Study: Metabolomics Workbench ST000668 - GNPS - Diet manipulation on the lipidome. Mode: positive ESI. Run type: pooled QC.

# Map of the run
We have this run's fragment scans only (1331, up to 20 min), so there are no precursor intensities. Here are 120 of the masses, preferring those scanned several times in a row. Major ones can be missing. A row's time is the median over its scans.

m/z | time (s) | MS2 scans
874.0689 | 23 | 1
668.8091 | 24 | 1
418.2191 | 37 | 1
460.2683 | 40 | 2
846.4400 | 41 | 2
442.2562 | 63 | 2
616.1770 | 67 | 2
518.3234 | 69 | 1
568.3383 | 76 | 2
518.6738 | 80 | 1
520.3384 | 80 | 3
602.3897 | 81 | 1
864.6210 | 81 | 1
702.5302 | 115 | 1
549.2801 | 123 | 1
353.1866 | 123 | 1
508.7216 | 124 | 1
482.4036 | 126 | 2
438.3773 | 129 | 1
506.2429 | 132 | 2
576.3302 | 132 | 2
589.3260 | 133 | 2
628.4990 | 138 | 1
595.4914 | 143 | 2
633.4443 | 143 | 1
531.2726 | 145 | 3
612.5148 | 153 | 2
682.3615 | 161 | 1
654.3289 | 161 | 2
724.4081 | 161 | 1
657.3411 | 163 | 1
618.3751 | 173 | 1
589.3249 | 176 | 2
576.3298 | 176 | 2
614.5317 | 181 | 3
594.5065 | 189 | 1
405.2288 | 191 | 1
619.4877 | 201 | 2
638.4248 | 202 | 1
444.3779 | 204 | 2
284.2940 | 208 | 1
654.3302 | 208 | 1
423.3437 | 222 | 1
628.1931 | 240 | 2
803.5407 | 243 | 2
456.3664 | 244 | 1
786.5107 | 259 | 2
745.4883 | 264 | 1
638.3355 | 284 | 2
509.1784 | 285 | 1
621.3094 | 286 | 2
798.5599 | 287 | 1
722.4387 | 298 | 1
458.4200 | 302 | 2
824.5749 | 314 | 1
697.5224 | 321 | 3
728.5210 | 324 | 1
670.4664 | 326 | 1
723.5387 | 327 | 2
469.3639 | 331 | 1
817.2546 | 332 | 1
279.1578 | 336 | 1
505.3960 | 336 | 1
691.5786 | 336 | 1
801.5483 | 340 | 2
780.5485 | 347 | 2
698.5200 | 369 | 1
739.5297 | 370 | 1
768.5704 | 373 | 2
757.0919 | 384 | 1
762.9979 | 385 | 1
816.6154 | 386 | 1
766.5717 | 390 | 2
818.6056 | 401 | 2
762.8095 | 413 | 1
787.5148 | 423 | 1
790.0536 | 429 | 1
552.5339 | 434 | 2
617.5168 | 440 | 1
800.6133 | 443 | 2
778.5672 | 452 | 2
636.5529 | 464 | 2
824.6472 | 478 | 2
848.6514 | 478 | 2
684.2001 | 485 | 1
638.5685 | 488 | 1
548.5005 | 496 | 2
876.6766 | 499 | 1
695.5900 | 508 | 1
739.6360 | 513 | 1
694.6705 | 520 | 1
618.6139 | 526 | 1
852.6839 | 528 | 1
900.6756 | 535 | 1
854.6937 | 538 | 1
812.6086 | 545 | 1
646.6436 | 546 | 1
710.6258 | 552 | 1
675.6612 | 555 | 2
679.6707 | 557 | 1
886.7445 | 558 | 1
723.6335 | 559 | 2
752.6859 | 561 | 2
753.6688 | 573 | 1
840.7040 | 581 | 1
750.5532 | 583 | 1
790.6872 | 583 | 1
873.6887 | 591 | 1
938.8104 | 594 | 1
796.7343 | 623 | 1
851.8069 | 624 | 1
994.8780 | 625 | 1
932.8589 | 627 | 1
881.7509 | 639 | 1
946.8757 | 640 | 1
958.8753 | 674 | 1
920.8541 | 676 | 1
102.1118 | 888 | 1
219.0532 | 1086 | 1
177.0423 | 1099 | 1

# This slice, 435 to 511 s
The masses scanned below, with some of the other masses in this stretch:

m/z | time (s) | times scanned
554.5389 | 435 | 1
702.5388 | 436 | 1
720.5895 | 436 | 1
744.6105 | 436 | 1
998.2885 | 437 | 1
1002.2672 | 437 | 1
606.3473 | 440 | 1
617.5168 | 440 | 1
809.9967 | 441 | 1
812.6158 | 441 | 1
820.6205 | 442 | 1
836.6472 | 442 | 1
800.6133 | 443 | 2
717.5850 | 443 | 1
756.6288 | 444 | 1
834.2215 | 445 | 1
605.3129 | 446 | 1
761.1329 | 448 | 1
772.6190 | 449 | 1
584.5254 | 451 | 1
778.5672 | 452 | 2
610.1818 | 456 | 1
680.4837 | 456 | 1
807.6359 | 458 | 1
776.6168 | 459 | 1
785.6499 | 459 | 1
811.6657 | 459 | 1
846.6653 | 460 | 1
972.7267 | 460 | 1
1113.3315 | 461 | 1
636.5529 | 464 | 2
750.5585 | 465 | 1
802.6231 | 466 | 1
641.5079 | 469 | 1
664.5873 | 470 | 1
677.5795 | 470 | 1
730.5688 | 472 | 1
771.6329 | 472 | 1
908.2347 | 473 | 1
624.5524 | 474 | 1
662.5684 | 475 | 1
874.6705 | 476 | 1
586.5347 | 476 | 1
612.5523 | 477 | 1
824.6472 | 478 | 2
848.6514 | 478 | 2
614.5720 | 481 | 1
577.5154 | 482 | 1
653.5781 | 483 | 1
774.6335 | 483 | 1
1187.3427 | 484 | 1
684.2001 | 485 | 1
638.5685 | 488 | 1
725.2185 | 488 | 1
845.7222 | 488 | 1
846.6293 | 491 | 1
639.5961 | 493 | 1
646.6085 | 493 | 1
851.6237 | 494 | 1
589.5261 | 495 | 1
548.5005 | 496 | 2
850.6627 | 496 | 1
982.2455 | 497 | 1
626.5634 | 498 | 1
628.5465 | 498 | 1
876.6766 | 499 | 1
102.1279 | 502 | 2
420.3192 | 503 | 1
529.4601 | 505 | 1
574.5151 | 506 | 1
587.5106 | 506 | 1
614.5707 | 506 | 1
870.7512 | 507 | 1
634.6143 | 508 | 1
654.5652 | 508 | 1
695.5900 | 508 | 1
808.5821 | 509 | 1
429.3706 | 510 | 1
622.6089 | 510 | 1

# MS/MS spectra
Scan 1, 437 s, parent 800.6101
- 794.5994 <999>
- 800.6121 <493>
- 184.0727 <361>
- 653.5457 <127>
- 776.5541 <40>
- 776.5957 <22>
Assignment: Ion formula probably C45H87NO8P+. A better scan would help confirm this. Some main peaks are unassigned, so the spectrum may be mixed.

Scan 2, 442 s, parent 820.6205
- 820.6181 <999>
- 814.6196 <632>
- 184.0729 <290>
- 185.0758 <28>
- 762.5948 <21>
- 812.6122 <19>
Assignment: Ion formula C48H87NO7P+; adduct and structure open.

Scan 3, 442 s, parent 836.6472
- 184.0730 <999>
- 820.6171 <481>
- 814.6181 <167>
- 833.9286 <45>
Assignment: C49H91NO7P+; most likely C49H90NO7P as [M+H]+. No structure assigned. (p = 0.81).
Peaks:
  184.0730 C5H15NO4P+
  820.6171 C48H87NO7P+ loss of CH4

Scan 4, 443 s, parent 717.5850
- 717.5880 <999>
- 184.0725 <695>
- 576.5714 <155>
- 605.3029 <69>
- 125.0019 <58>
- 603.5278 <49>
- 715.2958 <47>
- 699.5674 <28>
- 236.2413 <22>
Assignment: Precursor ion composition C40H82N2O6P+; no structure assigned.
Peaks:
  184.0725 C5H15NO4P+
  576.5714 C38H74NO2+
  717.5880 precursor

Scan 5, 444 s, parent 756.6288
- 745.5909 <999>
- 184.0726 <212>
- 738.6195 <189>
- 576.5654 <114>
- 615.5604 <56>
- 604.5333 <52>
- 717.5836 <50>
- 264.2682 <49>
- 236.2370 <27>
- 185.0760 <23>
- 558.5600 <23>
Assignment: Ion formula probably C44H86NO8+. Some main peaks are unassigned, so the spectrum may be mixed.

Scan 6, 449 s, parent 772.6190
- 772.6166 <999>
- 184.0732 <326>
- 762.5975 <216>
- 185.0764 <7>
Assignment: C44H87NO7P+; most likely C44H86NO7P as [M+H]+. No structure assigned. (p = 0.90). Class: Glycerophospholipids.
Peaks:
  184.0732 C5H15NO4P+
  772.6166 precursor

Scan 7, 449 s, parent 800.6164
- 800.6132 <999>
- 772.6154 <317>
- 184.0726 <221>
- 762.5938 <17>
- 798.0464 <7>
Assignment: C45H87NO8P+; most likely C45H86NO8P as [M+H]+. No structure assigned. (p = 0.82). Class: Glycerophospholipids. A better scan would help confirm this.
Peaks:
  184.0726 C5H15NO4P+
  772.6154 C44H87NO7P+ loss of CO
  800.6132 precursor

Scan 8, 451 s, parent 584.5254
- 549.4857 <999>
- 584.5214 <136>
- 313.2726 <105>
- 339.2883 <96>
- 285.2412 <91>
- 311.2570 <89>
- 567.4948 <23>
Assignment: C35H70NO5+; most likely C35H66O5 as [M+NH4]+. No structure assigned. (p = 1.00). Class: Glycerolipids.
Peaks:
  285.2412 C17H33O3+
  311.2570 C19H35O3+
  313.2726 C19H37O3+
  339.2883 C21H39O3+
  549.4857 C35H65O4+ loss of H2O + NH3
  584.5214 precursor

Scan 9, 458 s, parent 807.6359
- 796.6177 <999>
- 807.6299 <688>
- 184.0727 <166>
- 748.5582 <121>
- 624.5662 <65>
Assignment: Ion formula C45H89N2NaO6P+; adduct and structure open. A better scan would help confirm this. Some main peaks are unassigned, so the spectrum may be mixed.

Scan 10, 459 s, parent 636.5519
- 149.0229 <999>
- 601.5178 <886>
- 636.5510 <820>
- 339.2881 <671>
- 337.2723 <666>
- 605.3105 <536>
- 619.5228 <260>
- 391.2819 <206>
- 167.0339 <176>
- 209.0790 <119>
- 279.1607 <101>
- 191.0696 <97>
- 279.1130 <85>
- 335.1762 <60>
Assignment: Level 3: DG 18:1_18:2 | C39H70O5 | [M+NH4]+.
Peaks:
  149.0229 C8H5O3+
  167.0339 C8H7O4+
  191.0696 C11H11O3+
  279.1607 C16H23O4+
  337.2723 C21H37O3+
  339.2881 C21H39O3+
  601.5178 C39H69O4+ loss of H2O + NH3
  636.5510 precursor

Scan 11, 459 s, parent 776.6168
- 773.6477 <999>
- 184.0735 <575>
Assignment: Ion formula probably C43H87NO8P+. Some main peaks are unassigned, so the spectrum may be mixed.

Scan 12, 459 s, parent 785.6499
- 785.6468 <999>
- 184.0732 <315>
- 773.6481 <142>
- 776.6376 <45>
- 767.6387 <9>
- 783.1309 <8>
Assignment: Lipid: SM 40:2;O2 (C45H89N2O6P, [M+H]+).
Peaks:
  184.0732 C5H15NO4P+
  785.6468 precursor

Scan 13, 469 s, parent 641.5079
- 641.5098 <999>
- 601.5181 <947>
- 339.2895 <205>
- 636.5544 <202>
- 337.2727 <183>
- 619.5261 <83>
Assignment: C39H70NaO5+; most likely C39H70O5 as [M+Na]+. No structure assigned. (p = 0.91). Class: Glycerolipids.
Peaks:
  339.2895 C21H39O3+
  641.5098 precursor

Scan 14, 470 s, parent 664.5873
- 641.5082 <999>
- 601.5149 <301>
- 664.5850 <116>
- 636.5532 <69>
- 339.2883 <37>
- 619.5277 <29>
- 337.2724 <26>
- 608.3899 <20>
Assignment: Ion formula probably C41H78NO5+. A better scan would help confirm this. Some main peaks are unassigned, so the spectrum may be mixed.

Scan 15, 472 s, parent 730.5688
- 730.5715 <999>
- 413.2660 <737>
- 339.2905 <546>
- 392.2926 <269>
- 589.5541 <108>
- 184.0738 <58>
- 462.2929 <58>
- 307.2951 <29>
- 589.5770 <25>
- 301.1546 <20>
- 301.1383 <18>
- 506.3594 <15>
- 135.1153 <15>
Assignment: Ion formula C41H81NO7P+; adduct and structure open. (p = 0.99). Class: Glycerophospholipids.
Peaks:
  184.0738 C5H15NO4P+
  339.2905 C21H39O3+
  413.2660 C19H42O7P+
  589.5541 C39H73O3+
  730.5715 precursor

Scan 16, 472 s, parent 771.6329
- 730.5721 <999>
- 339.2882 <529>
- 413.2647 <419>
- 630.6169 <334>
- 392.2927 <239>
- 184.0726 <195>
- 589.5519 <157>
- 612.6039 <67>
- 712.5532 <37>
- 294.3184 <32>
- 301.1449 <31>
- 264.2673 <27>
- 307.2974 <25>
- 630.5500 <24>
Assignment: Ion formula probably C44H88N2O6P+.

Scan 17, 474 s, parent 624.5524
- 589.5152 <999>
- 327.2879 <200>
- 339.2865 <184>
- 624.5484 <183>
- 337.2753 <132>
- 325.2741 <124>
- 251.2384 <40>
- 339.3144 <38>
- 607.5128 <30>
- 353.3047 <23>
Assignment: [M+NH4]+ of DG 35:2, C38H70O5 (rule-based lipid annotation).
Peaks:
  325.2741 C20H37O3+
  327.2879 C20H39O3+
  337.2753 C21H37O3+
  589.5152 C38H69O4+ loss of H2O + NH3

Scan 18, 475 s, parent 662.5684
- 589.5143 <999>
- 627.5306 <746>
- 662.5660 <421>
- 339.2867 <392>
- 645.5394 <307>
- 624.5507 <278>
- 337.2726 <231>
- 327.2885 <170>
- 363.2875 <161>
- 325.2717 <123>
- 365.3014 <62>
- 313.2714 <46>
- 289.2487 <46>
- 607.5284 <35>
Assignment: diacylglycerol; DG 38:4; C41H72O5; [M+NH4]+.
Peaks:
  313.2714 C19H37O3+
  325.2717 C20H37O3+
  327.2885 C20H39O3+
  337.2726 C21H37O3+
  339.2867 C21H39O3+
  363.2875 C23H39O3+
  627.5306 C41H71O4+ loss of H2O + NH3
  662.5660 precursor

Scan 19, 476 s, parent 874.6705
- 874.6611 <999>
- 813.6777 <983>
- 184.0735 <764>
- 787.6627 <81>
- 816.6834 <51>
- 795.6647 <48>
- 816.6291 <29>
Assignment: C52H93NO7P+; most likely C52H92NO7P as [M+H]+. No structure assigned. (p = 0.78).
Peaks:
  184.0735 C5H15NO4P+
  874.6611 precursor

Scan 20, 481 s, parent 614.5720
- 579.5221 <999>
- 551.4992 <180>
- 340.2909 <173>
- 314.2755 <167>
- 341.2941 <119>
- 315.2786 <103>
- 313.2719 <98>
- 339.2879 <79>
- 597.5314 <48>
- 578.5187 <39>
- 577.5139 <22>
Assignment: Ion formula C37H76NO5+; adduct and structure open.

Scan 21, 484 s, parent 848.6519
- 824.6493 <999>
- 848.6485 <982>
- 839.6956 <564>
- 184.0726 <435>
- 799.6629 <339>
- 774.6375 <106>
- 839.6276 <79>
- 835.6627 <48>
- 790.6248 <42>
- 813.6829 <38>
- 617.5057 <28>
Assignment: Ion formula probably C50H91NO7P+.

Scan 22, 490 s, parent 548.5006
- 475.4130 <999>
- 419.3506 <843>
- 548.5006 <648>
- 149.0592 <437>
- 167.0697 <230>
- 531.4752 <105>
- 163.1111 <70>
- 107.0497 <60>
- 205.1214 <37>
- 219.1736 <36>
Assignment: [M+NH4]+ of C35H62O3; probably Irganox 1076, CCCCCCCCCCCCCCCCCCOC(=O)CCc1cc(C(C)(C)C)c(O)c(C(C)(C)C)c1 or a near isomer. (p = 0.77). Class: Fatty Acyls.
Peaks:
  107.0497 C7H7O+
  149.0592 C9H9O2+
  163.1111 C11H15O+
  167.0697 C9H11O3+
  419.3506 C27H47O3+
  475.4130 C31H55O3+ loss of C4H11N
  531.4752 C35H63O3+ loss of NH3
  548.5006 precursor

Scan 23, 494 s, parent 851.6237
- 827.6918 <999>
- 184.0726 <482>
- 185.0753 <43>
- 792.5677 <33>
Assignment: Ion formula probably C48H88N2O8P+.

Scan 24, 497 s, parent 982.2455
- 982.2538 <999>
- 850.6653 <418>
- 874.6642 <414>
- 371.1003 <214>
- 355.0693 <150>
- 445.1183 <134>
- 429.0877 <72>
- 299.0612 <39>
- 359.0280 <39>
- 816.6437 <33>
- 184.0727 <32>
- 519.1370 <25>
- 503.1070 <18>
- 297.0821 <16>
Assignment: Likely siloxane background ion. A better scan would help confirm this. (p = 0.91)

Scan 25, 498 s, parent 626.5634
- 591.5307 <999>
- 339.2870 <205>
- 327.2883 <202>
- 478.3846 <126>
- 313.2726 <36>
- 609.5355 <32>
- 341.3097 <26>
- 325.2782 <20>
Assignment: C38H76NO5+; most likely C38H72O5 as [M+NH4]+. No structure assigned. (p = 0.99). Class: Glycerolipids.
Peaks:
  327.2883 C20H39O3+
  339.2870 C21H39O3+
  591.5307 C38H71O4+ loss of H2O + NH3

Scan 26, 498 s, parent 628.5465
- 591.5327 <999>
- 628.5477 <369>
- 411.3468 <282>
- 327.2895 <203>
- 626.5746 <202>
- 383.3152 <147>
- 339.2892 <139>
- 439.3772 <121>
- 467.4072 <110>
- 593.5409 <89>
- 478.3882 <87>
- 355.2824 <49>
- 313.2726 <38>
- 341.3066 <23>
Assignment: Lipid: TG 34:0 (C37H70O6, [M+NH4]+).
Peaks:
  327.2895 C20H39O3+
  339.2892 C21H39O3+
  355.2824 C21H39O4+
  383.3152 C23H43O4+
  411.3468 C25H47O4+
  439.3772 C27H51O4+
  467.4072 C29H55O4+
  628.5477 precursor

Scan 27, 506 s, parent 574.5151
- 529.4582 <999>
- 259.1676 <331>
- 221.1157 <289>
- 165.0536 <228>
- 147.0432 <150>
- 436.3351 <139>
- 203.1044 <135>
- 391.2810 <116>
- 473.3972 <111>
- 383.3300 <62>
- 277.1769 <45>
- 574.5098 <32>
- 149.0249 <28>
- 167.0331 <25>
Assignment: C37H68NO3+; most likely C37H64O3 as [M+NH4]+. No structure assigned. (p = 0.79).
Peaks:
  147.0432 C9H7O2+
  165.0536 C9H9O3+
  221.1157 C13H17O3+
  259.1676 C17H23O2+
  473.3972 C31H53O3+
  529.4582 C35H61O3+ loss of C2H7N
Structure candidates for C37H64O3 [M+NH4]+, most likely first:
  CCCCCCCCCCCCCCCCCCCCOC(=O)C=Cc1cc(C(C)(C)C)c(O)c(C(C)(C)C)c1 (in silico): 0.20
  not listed: 0.80

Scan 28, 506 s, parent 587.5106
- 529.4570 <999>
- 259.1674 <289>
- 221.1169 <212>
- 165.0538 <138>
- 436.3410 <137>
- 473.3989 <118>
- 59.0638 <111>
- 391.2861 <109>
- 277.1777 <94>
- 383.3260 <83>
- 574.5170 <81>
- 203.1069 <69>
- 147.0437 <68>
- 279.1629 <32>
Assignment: Ion formula probably C37H67N2O3+. This ion alone may not settle the call.

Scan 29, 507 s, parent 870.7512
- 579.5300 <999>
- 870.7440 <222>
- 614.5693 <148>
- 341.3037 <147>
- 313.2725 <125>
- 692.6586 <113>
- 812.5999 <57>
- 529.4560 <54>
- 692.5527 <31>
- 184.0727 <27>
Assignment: Ion formula probably C55H100NO6+. A better scan would help confirm this.

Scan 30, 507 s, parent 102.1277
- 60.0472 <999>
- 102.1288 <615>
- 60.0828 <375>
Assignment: Ion formula probably C6H16N+. Some main peaks are unassigned, so the spectrum may be mixed.

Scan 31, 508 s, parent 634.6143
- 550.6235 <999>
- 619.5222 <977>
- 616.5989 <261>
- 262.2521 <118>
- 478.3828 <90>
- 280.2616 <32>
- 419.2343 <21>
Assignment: Ion formula probably C41H80NO3+. A better scan would help confirm this.

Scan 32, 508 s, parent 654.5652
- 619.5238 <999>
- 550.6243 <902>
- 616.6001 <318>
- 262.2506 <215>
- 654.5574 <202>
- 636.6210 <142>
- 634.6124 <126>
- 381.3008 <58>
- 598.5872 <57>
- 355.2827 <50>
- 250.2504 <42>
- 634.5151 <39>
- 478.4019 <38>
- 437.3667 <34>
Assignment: Ion formula C39H76NO6+; adduct and structure open. A better scan would help confirm this.

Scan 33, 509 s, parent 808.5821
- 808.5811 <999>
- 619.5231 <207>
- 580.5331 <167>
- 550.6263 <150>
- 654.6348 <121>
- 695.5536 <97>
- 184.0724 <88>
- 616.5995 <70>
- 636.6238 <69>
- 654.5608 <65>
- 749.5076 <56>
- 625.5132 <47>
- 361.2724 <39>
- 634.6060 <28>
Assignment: Tentatively the lipid PC 38:5 (C46H82NO8P, [M+H]+). (p = 0.56).
Peaks:
  184.0724 C5H15NO4P+
  361.2724 C23H37O3+
  616.5995 C41H78NO2+
  619.5231 C39H72O3P+
  654.5608 C39H77NO4P+
  654.6348 C45H82O2+•
  749.5076 C43H74O8P+ loss of C3H9N
  808.5811 precursor

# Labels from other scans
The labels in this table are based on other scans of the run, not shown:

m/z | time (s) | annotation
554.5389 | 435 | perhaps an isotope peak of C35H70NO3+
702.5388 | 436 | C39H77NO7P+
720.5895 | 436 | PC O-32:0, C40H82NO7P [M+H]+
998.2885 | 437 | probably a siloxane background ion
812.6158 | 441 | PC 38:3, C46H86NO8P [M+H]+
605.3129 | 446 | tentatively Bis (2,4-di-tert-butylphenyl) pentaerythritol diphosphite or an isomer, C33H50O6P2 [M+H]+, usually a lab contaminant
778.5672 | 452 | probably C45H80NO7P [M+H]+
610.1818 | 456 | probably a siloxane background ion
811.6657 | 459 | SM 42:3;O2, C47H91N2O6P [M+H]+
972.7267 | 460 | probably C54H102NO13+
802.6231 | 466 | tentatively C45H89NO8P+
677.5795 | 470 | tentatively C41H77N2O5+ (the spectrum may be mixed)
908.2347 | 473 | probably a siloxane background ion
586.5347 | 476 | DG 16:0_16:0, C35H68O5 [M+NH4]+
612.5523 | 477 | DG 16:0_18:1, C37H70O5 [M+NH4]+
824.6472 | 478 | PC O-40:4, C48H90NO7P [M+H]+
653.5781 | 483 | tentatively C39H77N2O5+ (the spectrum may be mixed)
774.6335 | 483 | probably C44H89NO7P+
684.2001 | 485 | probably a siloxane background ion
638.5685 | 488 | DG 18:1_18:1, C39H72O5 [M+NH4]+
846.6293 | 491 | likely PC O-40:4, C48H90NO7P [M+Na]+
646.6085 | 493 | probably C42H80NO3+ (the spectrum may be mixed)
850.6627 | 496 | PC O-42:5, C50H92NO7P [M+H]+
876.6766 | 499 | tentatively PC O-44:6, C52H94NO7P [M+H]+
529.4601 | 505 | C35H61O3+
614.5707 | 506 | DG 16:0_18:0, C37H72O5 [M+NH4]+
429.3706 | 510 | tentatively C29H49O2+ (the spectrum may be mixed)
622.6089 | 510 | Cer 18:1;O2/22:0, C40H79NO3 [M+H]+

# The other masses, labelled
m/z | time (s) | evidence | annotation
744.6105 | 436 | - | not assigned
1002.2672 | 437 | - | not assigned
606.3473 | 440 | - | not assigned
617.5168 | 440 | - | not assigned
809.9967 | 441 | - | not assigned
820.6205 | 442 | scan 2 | probably C48H87NO7P+
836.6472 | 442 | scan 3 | probably C49H90NO7P [M+H]+
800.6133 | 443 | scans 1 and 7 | probably C45H86NO8P [M+H]+
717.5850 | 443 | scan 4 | C40H82N2O6P+
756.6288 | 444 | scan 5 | tentatively C44H86NO8+ (the spectrum may be mixed)
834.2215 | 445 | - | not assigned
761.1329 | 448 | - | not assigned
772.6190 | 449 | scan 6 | probably C44H86NO7P [M+H]+
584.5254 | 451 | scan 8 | probably C35H66O5 [M+NH4]+
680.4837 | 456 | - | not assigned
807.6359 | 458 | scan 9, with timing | probably [M+Na]+ of the molecule that gives 785.6499 (SM 40:2;O2)
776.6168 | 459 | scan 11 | tentatively C43H87NO8P+ (the spectrum may be mixed)
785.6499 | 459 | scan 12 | SM 40:2;O2, C45H89N2O6P [M+H]+
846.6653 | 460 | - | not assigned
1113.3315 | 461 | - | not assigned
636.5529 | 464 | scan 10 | DG 18:1_18:2, C39H70O5 [M+NH4]+
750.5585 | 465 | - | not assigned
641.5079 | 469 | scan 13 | probably C39H70O5 [M+Na]+
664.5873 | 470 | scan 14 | tentatively C41H78NO5+ (the spectrum may be mixed)
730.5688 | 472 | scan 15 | C41H81NO7P+
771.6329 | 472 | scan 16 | tentatively C44H88N2O6P+
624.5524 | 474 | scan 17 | DG 35:2, C38H70O5 [M+NH4]+
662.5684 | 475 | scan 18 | DG 38:4, C41H72O5 [M+NH4]+
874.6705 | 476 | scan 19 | probably C52H92NO7P [M+H]+
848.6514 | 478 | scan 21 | tentatively C50H91NO7P+
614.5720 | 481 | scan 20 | probably C37H76NO5+
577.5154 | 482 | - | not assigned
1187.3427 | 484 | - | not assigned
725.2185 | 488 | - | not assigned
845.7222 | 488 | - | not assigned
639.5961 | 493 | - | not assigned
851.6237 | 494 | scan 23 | tentatively C48H88N2O8P+
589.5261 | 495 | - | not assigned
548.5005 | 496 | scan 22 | likely Irganox 1076 or an isomer, C35H62O3 [M+NH4]+, usually a lab contaminant
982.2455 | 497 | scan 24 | probably a siloxane background ion
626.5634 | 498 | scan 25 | probably C38H72O5 [M+NH4]+
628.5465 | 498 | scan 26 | TG 34:0, C37H70O6 [M+NH4]+
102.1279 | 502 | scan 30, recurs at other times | tentatively C6H16N+ (the spectrum may be mixed) (perhaps background, or a peak's tail)
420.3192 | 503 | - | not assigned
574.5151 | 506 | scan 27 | probably C37H64O3 [M+NH4]+
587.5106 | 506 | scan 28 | tentatively C37H67N2O3+
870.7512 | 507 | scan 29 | tentatively C55H100NO6+
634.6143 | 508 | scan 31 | tentatively C41H80NO3+
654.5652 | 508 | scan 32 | probably C39H76NO6+
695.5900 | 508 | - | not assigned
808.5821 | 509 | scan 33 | tentatively PC 38:5, C46H82NO8P [M+H]+

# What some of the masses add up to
- At 459 s, 2 masses probably come from one molecule, SM 40:2;O2 (C45H89N2O6P): 785.6499 [M+H]+ and 807.6359 [M+Na]+.